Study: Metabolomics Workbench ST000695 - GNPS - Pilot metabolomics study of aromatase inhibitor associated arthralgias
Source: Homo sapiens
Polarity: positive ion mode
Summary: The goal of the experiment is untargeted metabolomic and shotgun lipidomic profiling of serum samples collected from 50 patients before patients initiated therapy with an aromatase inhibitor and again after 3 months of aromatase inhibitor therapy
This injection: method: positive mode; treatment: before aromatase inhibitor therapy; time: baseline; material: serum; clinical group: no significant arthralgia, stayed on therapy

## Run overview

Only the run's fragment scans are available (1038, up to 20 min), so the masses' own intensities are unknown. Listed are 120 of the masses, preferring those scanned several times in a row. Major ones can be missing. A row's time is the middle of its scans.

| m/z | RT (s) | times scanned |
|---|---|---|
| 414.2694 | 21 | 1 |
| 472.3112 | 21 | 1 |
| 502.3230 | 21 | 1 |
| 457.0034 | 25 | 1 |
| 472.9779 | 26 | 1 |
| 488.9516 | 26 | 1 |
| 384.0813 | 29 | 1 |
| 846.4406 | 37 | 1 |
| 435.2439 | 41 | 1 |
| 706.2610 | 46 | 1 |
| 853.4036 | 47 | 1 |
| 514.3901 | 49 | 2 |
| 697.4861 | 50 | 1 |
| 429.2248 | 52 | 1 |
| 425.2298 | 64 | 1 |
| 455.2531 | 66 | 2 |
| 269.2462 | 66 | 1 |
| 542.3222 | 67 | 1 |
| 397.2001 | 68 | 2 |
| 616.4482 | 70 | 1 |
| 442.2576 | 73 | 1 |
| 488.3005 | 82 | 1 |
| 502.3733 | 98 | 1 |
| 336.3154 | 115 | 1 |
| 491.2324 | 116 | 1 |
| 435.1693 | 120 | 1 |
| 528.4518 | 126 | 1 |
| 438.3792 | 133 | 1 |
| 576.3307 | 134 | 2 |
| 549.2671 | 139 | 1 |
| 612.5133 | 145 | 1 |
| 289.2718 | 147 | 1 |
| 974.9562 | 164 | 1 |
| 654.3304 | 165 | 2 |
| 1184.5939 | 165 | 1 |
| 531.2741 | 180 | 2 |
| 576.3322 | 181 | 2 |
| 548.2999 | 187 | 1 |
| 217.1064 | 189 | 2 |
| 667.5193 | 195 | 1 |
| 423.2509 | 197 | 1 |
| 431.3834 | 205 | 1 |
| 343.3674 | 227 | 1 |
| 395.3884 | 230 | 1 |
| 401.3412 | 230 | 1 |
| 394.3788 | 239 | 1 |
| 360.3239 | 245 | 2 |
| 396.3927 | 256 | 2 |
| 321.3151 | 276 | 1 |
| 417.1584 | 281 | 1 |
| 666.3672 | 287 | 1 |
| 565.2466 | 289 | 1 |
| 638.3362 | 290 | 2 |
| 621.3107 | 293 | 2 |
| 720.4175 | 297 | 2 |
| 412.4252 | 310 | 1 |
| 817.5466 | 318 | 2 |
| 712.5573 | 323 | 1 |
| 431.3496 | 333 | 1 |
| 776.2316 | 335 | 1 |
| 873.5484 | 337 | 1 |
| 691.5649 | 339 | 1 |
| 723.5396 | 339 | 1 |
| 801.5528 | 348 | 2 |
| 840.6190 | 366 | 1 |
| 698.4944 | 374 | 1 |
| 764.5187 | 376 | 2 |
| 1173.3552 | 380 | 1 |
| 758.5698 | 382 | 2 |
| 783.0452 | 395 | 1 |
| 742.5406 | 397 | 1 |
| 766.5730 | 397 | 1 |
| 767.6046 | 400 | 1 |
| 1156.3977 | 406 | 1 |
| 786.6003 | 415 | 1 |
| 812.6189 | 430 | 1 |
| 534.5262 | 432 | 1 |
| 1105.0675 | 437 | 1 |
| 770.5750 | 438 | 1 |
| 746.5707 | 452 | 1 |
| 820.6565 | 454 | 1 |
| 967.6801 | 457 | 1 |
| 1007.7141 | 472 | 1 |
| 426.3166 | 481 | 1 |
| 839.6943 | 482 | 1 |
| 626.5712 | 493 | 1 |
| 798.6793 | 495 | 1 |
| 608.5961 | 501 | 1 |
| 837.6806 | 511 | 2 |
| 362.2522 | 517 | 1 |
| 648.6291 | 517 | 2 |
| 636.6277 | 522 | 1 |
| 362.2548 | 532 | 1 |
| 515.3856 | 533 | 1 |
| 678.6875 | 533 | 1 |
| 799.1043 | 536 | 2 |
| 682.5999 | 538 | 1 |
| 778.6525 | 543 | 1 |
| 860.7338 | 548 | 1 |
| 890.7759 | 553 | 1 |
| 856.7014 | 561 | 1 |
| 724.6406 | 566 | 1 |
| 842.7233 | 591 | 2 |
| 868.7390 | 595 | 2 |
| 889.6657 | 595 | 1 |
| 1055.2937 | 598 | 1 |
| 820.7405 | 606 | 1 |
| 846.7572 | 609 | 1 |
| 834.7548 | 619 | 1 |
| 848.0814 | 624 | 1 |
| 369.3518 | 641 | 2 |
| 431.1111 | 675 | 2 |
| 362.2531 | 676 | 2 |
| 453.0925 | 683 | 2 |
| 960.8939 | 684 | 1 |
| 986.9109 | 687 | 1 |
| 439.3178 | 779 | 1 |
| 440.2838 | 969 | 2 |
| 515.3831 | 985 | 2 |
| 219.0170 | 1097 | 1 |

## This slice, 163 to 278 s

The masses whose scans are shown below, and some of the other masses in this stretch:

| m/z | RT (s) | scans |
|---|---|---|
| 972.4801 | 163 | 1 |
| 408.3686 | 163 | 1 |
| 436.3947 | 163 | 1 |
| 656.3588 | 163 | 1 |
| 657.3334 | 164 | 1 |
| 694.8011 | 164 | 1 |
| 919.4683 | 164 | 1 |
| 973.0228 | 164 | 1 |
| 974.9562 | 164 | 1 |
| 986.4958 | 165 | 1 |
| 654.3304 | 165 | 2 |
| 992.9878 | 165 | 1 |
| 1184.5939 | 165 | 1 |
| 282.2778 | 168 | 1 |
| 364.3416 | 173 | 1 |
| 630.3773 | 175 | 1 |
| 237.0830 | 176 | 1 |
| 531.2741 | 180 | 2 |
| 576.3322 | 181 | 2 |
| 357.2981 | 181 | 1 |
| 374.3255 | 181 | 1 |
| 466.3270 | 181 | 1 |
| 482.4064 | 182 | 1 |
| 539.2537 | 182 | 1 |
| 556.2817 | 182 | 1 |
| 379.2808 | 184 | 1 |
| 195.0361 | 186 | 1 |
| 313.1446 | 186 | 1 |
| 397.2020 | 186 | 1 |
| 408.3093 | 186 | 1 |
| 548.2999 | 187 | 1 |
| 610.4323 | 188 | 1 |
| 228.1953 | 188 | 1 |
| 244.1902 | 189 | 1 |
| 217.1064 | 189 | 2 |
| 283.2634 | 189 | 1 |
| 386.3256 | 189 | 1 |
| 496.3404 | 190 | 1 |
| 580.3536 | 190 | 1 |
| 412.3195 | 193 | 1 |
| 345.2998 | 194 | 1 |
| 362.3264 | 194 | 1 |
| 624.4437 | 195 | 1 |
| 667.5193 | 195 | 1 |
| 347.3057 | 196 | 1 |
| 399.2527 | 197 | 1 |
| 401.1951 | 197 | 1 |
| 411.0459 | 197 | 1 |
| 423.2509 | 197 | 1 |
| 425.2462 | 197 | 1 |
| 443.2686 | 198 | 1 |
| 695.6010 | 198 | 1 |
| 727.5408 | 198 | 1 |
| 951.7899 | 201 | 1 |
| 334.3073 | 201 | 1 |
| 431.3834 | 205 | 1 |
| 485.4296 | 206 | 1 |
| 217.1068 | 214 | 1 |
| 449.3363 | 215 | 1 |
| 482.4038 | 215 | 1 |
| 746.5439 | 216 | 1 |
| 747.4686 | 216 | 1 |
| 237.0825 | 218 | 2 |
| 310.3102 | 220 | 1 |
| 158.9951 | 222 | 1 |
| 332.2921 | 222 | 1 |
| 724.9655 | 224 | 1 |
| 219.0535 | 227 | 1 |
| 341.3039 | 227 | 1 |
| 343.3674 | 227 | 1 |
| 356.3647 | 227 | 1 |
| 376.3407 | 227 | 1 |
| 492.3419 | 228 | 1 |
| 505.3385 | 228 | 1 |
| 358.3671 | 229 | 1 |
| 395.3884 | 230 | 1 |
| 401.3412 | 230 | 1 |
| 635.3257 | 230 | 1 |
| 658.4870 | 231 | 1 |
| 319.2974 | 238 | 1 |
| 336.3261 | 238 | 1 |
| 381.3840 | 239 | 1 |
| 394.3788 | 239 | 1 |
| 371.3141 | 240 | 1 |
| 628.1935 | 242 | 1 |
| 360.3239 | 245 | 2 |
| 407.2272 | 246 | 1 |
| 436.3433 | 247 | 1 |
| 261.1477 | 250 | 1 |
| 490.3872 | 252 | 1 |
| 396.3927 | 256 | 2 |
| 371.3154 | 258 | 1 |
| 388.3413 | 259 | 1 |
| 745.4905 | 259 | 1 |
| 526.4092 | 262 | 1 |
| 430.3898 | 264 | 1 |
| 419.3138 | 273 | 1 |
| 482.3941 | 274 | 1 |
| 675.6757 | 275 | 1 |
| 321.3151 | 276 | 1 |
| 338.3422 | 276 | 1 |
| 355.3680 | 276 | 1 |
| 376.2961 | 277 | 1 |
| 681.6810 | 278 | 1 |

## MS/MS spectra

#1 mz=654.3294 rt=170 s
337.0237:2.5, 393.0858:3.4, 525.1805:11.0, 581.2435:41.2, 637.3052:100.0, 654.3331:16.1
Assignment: Best ion formula, uncertain: C33H54NO8P2+. Estimated probability 0.51.
Assigned peaks: m/z 654.3331 C33H54NO8P2+ precursor; m/z 637.3052 C33H51O8P2+ loss of NH3; m/z 581.2435 C29H43O8P2+ loss of C4H11N; m/z 525.1805 C25H35O8P2+
Chance of each structure for C33H50O8P2 [M+NH4]+: CC(C)(C)c1ccc(OP2(=O)OCC3(CO2)COP(=O)(Oc2ccc(C(C)(C)C)cc2C(C)(C)C)OC3)c(C(C)(C)C)c1 0.38; other 0.62

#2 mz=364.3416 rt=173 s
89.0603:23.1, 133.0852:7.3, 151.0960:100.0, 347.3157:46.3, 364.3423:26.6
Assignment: Likely 2-[2-(2-tetradecoxyethoxy)ethoxy]ethanol, CCCCCCCCCCCCCCOCCOCCOCCO or a close isomer (C20H42O4, [M+NH4]+). Estimated probability 0.72.
Assigned peaks: m/z 364.3423 C20H46NO4+ precursor; m/z 347.3157 C20H43O4+ loss of NH3; m/z 151.0960 C6H15O4+

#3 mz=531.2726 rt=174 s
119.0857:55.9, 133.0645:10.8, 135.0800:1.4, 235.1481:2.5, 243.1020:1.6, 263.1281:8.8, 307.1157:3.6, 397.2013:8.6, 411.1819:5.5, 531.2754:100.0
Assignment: Small ions: 119.0857 C9H11+. Formula candidates: C33H39O6+, score 0.36. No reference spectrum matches.

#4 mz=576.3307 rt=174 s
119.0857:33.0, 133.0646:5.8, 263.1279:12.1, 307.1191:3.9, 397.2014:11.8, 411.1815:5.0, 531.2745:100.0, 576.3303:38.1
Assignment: Mass differences fit C2H7N to 531.2745. Small ions: 119.0857 C9H11+. Formula candidates: C35H46NO6+, score 0.18. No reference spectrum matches.

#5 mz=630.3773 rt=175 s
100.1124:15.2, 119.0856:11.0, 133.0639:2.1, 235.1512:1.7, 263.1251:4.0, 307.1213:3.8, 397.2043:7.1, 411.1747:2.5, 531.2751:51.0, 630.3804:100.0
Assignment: Small ions: 119.0856 C9H11+, 100.1124 C6H14N+. No formula scored well. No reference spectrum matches.

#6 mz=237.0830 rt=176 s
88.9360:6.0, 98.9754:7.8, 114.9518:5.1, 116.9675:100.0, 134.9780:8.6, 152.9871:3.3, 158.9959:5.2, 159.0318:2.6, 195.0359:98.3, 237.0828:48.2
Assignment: Reads as inorganic or metal-containing ion. Estimated probability 0.93.

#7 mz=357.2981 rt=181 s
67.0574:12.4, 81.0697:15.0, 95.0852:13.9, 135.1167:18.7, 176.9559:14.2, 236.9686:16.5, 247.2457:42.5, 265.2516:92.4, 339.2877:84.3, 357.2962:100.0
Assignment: Mass differences fit H2O to 339.2877. Small ions: 135.1167 C10H15+, 95.0852 C7H11+, 81.0697 C6H9+. No formula scored well. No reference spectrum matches.

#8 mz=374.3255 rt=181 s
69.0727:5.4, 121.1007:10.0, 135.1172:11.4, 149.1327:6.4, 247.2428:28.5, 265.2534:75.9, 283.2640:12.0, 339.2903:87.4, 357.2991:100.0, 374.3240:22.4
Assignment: Lipid MG 18:1 (C21H40O4, [M+NH4]+); chains and positions are not fixed. Estimated probability 0.91.
Assigned peaks: m/z 374.3240 C21H44NO4+ precursor; m/z 357.2991 C21H41O4+ loss of NH3; m/z 339.2903 C21H39O3+ loss of H2O + NH3; m/z 283.2640 C18H35O2+ loss of C3H9NO2; m/z 265.2534 C18H33O+; m/z 247.2428 C18H31+; m/z 149.1327 C11H17+; m/z 135.1172 C10H15+; m/z 121.1007 C9H13+

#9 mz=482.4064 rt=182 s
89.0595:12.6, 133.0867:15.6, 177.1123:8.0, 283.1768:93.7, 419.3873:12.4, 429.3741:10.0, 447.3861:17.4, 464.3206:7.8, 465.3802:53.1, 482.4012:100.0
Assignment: Mass differences fit NH3 to 465.3802. Small ions: 133.0867 C6H13O3+, 89.0595 C4H9O2+. Possible markers: 133.0867 (polyethylene glycol unit). No formula scored well. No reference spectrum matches.

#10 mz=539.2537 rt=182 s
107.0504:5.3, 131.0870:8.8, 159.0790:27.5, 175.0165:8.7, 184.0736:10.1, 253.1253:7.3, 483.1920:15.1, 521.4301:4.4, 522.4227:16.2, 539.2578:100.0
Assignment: Mass differences fit C4H8 to 483.1920. Small ions: 107.0504 C7H7O+. No formula scored well. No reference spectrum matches.

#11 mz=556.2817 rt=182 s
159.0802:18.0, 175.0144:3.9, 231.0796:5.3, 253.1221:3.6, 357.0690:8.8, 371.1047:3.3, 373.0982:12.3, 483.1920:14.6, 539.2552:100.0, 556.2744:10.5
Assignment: Mass differences fit NH3 to 539.2552. Formula candidates: C30H42N3O5S+, score 0.14. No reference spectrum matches.

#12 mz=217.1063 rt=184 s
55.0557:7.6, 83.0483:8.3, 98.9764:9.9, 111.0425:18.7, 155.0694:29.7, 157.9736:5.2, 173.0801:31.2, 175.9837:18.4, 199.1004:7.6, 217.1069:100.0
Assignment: Likely Lactone G (AA-DEG), O=C1CCCCC(=O)OCCOCCO1 or a close isomer (C10H16O5, [M+H]+).

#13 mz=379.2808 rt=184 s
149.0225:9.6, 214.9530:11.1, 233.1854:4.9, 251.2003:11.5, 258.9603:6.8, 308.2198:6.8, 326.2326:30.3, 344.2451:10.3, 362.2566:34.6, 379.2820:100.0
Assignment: Appears at about the same time as scan 8, and together they fit one molecule, C21H40O4, as [M+NH4]+ there and [M+Na]+ here. From this scan alone: Ion C18H39N2O6+, likely [M+NH4]+ of C18H35NO6; structure open. Estimated probability 0.89.
Assigned peaks: m/z 379.2820 C18H39N2O6+ precursor; m/z 362.2566 C18H36NO6+ loss of NH3; m/z 344.2451 C18H34NO5+ loss of H2O + NH3; m/z 326.2326 C18H32NO4+ loss of 2 H2O + NH3; m/z 251.2003 C16H27O2+; m/z 233.1854 C11H25N2O3+; m/z 149.0225 C8H5O3+
Chance of each structure for C18H35NO6 [M+NH4]+: O=C(O)CNC(=O)CCCCCCCC(O)C(O)CCCCCCO (in silico) 0.17; other 0.83

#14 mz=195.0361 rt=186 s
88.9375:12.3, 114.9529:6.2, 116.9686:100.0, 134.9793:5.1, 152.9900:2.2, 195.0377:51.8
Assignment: Reads as inorganic or metal-containing ion. Estimated probability 0.80.

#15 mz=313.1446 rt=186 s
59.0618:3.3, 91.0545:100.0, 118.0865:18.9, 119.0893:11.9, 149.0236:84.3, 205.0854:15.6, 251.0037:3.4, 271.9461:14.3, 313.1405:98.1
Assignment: Small ions: 118.0865 C5H12NO2+, 91.0545 C7H7+. Possible markers: 91.0545 (benzyl or tropylium). No formula scored well. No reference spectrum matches.

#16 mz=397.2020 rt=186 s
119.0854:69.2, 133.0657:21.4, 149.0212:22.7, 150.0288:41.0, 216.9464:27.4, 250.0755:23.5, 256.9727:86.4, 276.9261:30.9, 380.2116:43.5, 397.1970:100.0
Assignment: Small ions: 119.0854 C9H11+. No formula scored well. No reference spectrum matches.

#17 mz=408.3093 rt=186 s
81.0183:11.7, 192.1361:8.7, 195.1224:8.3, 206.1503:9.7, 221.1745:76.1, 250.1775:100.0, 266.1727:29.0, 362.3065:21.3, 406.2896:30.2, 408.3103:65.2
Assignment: Best ion formula, uncertain: C24H42NO4+. This scan alone may not settle the call.

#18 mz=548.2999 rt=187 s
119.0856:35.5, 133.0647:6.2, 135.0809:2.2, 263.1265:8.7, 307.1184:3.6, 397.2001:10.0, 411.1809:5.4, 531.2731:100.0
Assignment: Ion C33H42NO6+, likely [M+NH4]+ of C33H38O6; structure open. Estimated probability 0.90.
Assigned peaks: m/z 531.2731 C33H39O6+ loss of NH3; m/z 411.1809 C24H27O6+; m/z 397.2001 C24H29O5+; m/z 263.1265 C15H19O4+; m/z 133.0647 C9H9O+; m/z 119.0856 C9H11+

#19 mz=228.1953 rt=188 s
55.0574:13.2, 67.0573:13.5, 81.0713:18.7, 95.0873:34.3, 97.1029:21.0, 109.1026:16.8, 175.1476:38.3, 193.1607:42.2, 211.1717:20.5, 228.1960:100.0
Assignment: Composition C13H26NO2+; not identified further. This scan alone may not settle the call.

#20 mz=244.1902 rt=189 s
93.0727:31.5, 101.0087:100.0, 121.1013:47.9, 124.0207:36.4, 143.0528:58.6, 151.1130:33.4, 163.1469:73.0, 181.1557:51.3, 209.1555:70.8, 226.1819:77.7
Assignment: No formula scored well. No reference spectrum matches.

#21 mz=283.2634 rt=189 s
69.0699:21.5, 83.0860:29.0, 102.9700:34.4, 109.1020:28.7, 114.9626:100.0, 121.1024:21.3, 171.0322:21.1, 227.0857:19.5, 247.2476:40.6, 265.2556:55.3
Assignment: Small ions: 109.1020 C8H13+, 83.0860 C6H11+, 69.0699 C5H9+. No formula scored well. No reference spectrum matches.

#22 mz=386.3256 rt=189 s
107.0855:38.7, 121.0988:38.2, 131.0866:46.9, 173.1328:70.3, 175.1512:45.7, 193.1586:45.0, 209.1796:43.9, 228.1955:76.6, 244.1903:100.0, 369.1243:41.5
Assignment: Formula candidates: C22H44NO4+, score 0.61. Under C22H44NO4+: fragments: 244.1903 C13H26NO3+, 228.1955 C13H26NO2+, 193.1586 C13H21O+, 173.1328 C13H17+, 131.0866 C10H11+, 107.0855 C8H11+. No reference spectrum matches.

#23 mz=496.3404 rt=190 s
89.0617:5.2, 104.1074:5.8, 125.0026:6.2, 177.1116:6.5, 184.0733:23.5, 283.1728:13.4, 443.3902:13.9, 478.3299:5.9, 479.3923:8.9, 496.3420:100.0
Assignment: lysophosphatidylcholine; LPC 16:0; C24H50NO7P; [M+H]+. Branching and the place of the chain on the backbone are not determined.
Assigned peaks: m/z 496.3420 C24H51NO7P+ precursor; m/z 478.3299 C24H49NO6P+ loss of H2O; m/z 184.0733 C5H15NO4P+; m/z 104.1074 C5H14NO+

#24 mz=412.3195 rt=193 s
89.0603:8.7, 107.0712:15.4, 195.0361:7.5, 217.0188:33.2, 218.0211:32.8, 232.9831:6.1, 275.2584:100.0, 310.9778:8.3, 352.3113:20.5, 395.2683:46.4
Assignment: Small ions: 107.0712 C4H11O3+, 89.0603 C4H9O2+. No formula scored well. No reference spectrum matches.

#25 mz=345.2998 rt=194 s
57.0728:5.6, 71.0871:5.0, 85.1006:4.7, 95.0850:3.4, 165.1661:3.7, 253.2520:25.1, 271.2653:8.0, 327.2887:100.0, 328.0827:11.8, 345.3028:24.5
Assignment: Composition C20H41O4+; not identified further. Estimated probability 1.00. Class: Glycerolipids.
Assigned peaks: m/z 345.3028 C20H41O4+ precursor; m/z 327.2887 C20H39O3+ loss of H2O; m/z 271.2653 C17H35O2+ loss of C3H6O2; m/z 253.2520 C17H33O+ loss of C3H8O3; m/z 85.1006 C6H13+

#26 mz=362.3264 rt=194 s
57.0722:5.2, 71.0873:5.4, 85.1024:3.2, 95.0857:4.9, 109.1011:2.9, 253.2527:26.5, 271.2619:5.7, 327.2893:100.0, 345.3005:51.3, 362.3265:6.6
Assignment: Likely the lipid MG 17:0 (C20H40O4, [M+NH4]+). Estimated probability 0.83.
Assigned peaks: m/z 362.3265 C20H44NO4+ precursor; m/z 345.3005 C20H41O4+ loss of NH3; m/z 327.2893 C20H39O3+ loss of H2O + NH3; m/z 271.2619 C17H35O2+ loss of C3H9NO2; m/z 253.2527 C17H33O+; m/z 95.0857 C7H11+

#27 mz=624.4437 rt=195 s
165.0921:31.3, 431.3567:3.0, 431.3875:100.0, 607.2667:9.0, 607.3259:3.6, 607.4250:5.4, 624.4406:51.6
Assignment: Formula candidates: C42H58NO3+, score 0.09; C35H62NO8+, score 0.08. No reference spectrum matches.

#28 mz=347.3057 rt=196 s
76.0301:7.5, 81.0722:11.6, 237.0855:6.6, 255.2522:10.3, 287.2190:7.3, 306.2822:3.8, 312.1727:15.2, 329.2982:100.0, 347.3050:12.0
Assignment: Best ion formula, uncertain: C20H41O4+. What was isolated is the M+2 isotope of that ion.

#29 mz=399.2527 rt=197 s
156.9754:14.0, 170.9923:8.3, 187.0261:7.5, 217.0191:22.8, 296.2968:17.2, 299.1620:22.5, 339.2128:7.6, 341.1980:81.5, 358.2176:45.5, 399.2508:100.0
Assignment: Best ion formula, uncertain: C18H40O7P+. This scan alone may not settle the call.

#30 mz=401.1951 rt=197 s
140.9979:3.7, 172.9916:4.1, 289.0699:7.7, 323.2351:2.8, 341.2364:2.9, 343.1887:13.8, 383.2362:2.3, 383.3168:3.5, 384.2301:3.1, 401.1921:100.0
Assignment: Best ion formula, uncertain: C21H30NaO6+. This scan alone may not settle the call.

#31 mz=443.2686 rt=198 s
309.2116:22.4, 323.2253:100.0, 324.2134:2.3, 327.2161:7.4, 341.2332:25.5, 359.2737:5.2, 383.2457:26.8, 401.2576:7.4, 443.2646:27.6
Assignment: Formula candidates: C20H45O6P2+, score 0.18. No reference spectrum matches.

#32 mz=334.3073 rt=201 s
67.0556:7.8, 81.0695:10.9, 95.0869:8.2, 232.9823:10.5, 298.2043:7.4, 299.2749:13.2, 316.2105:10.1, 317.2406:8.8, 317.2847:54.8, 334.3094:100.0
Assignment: Small ions: 81.0695 C6H9+. No formula scored well. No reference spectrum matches.

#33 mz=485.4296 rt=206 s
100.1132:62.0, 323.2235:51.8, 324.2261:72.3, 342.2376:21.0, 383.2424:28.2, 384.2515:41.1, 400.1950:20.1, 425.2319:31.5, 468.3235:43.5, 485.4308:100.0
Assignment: Small ions: 100.1132 C6H14N+. No formula scored well. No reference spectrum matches.

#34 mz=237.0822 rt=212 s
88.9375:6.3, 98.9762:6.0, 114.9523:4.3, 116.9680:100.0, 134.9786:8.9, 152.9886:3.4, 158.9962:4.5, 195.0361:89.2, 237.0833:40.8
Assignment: Reads as inorganic or metal-containing ion. Estimated probability 0.93.

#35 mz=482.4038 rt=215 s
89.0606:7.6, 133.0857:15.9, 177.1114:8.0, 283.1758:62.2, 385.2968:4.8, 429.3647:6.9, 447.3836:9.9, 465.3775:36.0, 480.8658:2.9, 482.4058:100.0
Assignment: Ion C25H56NO7+, likely [M+NH4]+ of C25H52O7; structure open. Estimated probability 0.92. Class: Organooxygen compounds.
Assigned peaks: m/z 482.4058 C25H56NO7+ precursor; m/z 465.3775 C25H53O7+ loss of NH3; m/z 283.1758 C12H27O7+
Chance of each structure for C25H52O7 [M+NH4]+: CCCCCCCCCCCCCOCCOCCOCCOCCOCCOCCO 0.20; CCCCCCCCCCCC(C)OCCOCCOCCOCCOCCOCCO (in silico) 0.10; other 0.70

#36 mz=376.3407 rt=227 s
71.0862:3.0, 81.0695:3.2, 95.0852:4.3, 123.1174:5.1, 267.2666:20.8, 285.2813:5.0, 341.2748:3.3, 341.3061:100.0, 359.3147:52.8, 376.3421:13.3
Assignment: Ion C21H46NO4+, likely [M+NH4]+ of C21H42O4; structure open. Estimated probability 1.00. Class: Glycerolipids.
Assigned peaks: m/z 376.3421 C21H46NO4+ precursor; m/z 359.3147 C21H43O4+ loss of NH3; m/z 341.3061 C21H41O3+ loss of H2O + NH3; m/z 285.2813 C18H37O2+ loss of C3H9NO2; m/z 267.2666 C18H35O+; m/z 123.1174 C9H15+; m/z 95.0852 C7H11+

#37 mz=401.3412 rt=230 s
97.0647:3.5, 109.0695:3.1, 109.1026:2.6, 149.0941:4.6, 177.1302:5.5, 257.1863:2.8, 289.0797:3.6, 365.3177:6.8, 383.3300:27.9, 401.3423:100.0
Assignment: Composition C27H45O2+; not identified further. Estimated probability 1.00. Class: Steroids and steroid derivatives.
Assigned peaks: m/z 401.3423 C27H45O2+ precursor; m/z 383.3300 C27H43O+ loss of H2O; m/z 97.0647 C6H9O+
Chance of each structure for C27H44O2 [M+H]+: alfacalcidol, C=C1C(=CC=C2CCCC3(C)C2CCC3C(C)CCCC(C)C)CC(O)CC1O 0.27; cholesta-5,7-dien-3beta,25-diol, CC(CCCC(C)(C)O)C1CCC2C3=CC=C4CC(O)CCC4(C)C3CCC21C 0.05; 7-alpha-hydroxy-4-cholesten-3-one, CC(C)CCCC(C)C1CCC2C3C(O)CC4=CC(=O)CCC4(C)C3CCC12C 0.04; 7alpha-Hydroxy-4-cholesten-3-one, CC(C)CCCC(C)C1CCC2C3C(O)C=C4CC(=O)CCC4(C)C3CCC12C 0.03; other 0.61

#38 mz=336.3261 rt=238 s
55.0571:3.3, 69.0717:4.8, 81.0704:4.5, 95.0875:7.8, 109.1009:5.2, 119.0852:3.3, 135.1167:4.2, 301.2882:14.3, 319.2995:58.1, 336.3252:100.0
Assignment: Composition C22H42NO+; not identified further. Estimated probability 0.99.
Assigned peaks: m/z 336.3252 C22H42NO+ precursor; m/z 319.2995 C22H39O+ loss of NH3; m/z 301.2882 C22H37+ loss of H2O + NH3; m/z 135.1167 C10H15+; m/z 119.0852 C9H11+; m/z 109.1009 C8H13+; m/z 81.0704 C6H9+

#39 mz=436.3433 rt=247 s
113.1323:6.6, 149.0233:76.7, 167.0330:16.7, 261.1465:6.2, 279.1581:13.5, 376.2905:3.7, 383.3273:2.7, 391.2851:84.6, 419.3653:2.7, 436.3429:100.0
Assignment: Ion C26H46NO4+, likely [M+NH4]+ of C26H42O4; structure open. Estimated probability 0.94. Class: Benzene and substituted derivatives.
Assigned peaks: m/z 436.3429 C26H46NO4+ precursor; m/z 391.2851 C24H39O4+ loss of C2H7N; m/z 279.1581 C16H23O4+; m/z 167.0330 C8H7O4+; m/z 149.0233 C8H5O3+; m/z 113.1323 C8H17+

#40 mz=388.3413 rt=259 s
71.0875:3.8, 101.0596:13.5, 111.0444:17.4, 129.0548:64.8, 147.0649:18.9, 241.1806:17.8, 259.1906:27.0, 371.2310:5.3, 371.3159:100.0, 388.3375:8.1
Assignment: Composition C22H46NO4+; not identified further. Estimated probability 1.00.
Assigned peaks: m/z 371.3159 C22H43O4+ loss of NH3; m/z 259.1906 C14H27O4+; m/z 147.0649 C6H11O4+; m/z 129.0548 C6H9O3+; m/z 111.0444 C6H7O2+; m/z 101.0596 C5H9O2+

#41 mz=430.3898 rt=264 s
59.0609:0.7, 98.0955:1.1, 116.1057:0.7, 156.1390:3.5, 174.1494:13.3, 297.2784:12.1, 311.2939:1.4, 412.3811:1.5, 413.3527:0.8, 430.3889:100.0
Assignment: Ion C25H52NO4+, likely [M+H]+ of C25H51NO4; structure open. Estimated probability 0.98.
Assigned peaks: m/z 430.3889 C25H52NO4+ precursor; m/z 412.3811 C25H50NO3+ loss of H2O; m/z 311.2939 C20H39O2+; m/z 297.2784 C19H37O2+; m/z 174.1494 C9H20NO2+; m/z 156.1390 C9H18NO+; m/z 98.0955 C6H12N+
Chance of each structure for C25H51NO4 [M+H]+: CCCCCCCCCCCCCCCC(=O)OC(C)CN(CC(C)O)CC(C)O (in silico) 0.17; other 0.83

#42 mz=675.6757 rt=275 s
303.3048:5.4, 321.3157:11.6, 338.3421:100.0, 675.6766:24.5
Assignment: Composition C44H87N2O2+; not identified further. Estimated probability 0.98.
Assigned peaks: m/z 675.6766 C44H87N2O2+ precursor; m/z 338.3421 C22H44NO+; m/z 321.3157 C22H41O+; m/z 303.3048 C22H39+

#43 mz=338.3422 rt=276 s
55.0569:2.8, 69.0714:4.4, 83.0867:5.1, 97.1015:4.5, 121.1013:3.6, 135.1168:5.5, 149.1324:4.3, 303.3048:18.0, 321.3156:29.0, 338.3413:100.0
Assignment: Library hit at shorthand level: FA 22:1 amide | C22H43NO | [M+H]+. The chain is known only by its carbons and double bonds. (fatty acid amide).
Assigned peaks: m/z 338.3413 C22H44NO+ precursor; m/z 321.3156 C22H41O+ loss of NH3; m/z 303.3048 C22H39+ loss of H2O + NH3; m/z 149.1324 C11H17+; m/z 135.1168 C10H15+; m/z 121.1013 C9H13+; m/z 97.1015 C7H13+; m/z 83.0867 C6H11+

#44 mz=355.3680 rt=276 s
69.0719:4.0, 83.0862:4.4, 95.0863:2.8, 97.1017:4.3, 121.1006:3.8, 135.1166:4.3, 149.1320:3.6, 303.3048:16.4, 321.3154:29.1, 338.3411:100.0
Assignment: Best ion formula, uncertain: C22H47N2O+. Estimated probability 0.81.
Assigned peaks: m/z 338.3411 C22H44NO+ loss of NH3; m/z 135.1166 C10H15+; m/z 97.1017 C7H13+; m/z 83.0862 C6H11+

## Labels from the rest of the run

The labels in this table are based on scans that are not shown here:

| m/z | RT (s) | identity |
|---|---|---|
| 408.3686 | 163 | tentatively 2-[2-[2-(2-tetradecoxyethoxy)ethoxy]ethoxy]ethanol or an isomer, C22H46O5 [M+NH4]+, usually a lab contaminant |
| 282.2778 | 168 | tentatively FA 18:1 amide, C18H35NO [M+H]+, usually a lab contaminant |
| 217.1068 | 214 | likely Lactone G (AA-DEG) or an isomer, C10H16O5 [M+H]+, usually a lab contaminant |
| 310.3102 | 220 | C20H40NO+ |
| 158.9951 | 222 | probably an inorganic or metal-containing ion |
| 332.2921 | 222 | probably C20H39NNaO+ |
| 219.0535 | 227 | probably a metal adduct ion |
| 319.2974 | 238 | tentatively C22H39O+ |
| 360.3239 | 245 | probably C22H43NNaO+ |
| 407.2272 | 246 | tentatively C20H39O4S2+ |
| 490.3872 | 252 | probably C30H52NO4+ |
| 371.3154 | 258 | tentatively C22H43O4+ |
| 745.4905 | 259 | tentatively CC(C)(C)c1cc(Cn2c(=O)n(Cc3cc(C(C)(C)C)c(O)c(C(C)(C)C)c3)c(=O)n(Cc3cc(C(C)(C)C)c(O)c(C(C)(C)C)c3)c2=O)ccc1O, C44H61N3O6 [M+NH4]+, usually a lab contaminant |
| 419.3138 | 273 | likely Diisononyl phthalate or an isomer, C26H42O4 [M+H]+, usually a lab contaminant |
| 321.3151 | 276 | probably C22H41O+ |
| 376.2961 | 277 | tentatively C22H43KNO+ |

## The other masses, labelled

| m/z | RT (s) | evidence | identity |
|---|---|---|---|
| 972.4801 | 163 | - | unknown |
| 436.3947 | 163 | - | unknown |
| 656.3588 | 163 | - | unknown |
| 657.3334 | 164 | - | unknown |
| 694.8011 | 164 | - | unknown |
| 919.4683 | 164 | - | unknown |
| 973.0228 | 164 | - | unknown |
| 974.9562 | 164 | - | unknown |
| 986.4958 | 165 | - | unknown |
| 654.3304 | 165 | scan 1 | tentatively C33H54NO8P2+ |
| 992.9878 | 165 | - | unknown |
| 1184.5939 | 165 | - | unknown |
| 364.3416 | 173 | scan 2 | likely 2-[2-(2-tetradecoxyethoxy)ethoxy]ethanol or an isomer, C20H42O4 [M+NH4]+, usually a lab contaminant |
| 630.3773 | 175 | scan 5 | unknown |
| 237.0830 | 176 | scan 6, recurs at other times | probably an inorganic or metal-containing ion (perhaps background, or a peak's tail) |
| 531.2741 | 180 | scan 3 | unknown |
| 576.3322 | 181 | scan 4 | unknown |
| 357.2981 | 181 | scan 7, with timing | probably [M+H]+ of the molecule that gives 374.3255 (MG 18:1) |
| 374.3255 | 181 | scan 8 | MG 18:1, C21H40O4 [M+NH4]+ |
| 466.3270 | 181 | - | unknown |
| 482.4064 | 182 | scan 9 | unknown |
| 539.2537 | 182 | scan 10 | unknown |
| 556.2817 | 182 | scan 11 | unknown |
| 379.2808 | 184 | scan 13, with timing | probably C18H35NO6 [M+NH4]+, though it may just be [M+Na]+ of the molecule that gives 374.3255 (MG 18:1) |
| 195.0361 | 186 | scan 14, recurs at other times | probably an inorganic or metal-containing ion (perhaps background, or a peak's tail) |
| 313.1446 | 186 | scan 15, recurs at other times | unknown (perhaps background, or a peak's tail) |
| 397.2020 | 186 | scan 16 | unknown |
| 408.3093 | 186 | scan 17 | tentatively C24H42NO4+ |
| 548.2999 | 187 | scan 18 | probably C33H38O6 [M+NH4]+ |
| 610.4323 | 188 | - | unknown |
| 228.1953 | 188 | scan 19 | probably C13H26NO2+ |
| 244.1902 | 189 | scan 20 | unknown |
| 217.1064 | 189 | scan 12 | likely Lactone G (AA-DEG) or an isomer, C10H16O5 [M+H]+, usually a lab contaminant |
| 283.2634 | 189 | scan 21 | unknown |
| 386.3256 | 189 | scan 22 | unknown |
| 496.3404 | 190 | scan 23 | LPC 16:0, C24H50NO7P [M+H]+ |
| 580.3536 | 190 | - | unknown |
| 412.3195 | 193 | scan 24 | unknown |
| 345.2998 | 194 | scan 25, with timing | probably [M+H]+ of the molecule that gives 362.3264 (likely MG 17:0) |
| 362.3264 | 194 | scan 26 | likely MG 17:0, C20H40O4 [M+NH4]+ |
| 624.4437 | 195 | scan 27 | unknown |
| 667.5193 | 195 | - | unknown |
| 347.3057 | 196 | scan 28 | perhaps an isotope peak of C20H41O4+ |
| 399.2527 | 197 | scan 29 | tentatively C18H40O7P+ |
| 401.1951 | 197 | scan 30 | tentatively C21H30NaO6+ |
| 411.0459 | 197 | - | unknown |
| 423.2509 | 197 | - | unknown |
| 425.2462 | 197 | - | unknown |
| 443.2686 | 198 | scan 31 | unknown |
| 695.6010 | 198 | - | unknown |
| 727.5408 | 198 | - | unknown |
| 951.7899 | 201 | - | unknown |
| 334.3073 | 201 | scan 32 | unknown |
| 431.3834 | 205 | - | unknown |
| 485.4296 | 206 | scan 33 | unknown |
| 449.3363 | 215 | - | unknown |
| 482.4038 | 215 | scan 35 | probably C25H52O7 [M+NH4]+ |
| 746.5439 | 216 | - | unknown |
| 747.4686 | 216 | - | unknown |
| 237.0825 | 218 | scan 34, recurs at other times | probably an inorganic or metal-containing ion (perhaps background, or a peak's tail) |
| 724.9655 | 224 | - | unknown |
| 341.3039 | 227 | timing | probably [M+H-H2O]+ of the molecule that gives 376.3407 (C21H42O4) |
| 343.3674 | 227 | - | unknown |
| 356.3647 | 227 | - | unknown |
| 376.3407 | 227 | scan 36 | probably C21H42O4 [M+NH4]+ |
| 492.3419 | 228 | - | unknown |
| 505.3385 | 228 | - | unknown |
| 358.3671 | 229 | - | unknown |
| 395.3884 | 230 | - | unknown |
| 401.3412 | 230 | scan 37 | C27H45O2+ |
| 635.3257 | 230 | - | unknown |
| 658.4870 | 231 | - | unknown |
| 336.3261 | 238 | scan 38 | C22H42NO+ |
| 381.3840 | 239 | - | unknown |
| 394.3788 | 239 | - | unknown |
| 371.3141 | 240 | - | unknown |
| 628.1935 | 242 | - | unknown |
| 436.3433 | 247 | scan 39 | probably C26H42O4 [M+NH4]+ |
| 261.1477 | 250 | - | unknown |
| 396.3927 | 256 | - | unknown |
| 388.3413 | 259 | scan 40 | C22H46NO4+ |
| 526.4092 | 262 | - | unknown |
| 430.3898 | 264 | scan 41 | probably C25H51NO4 [M+H]+ |
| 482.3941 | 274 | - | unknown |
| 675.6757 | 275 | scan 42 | C44H87N2O2+ |
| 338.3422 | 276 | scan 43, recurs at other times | putatively FA 22:1 amide, C22H43NO [M+H]+, usually a lab contaminant (perhaps background, or a peak's tail) |
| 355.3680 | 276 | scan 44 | tentatively C22H47N2O+ |
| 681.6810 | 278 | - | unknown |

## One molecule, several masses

- At 181 s, 2 masses probably come from one molecule, MG 18:1 (C21H40O4): 374.3255 [M+NH4]+ and 357.2981 [M+H]+.
- At 194 s, 2 masses probably come from one molecule, likely MG 17:0 (C20H40O4): 362.3264 [M+NH4]+ and 345.2998 [M+H]+.
- At 227 s, 2 masses probably come from one molecule, C21H42O4: 376.3407 [M+NH4]+ and 341.3039 [M+H-H2O]+.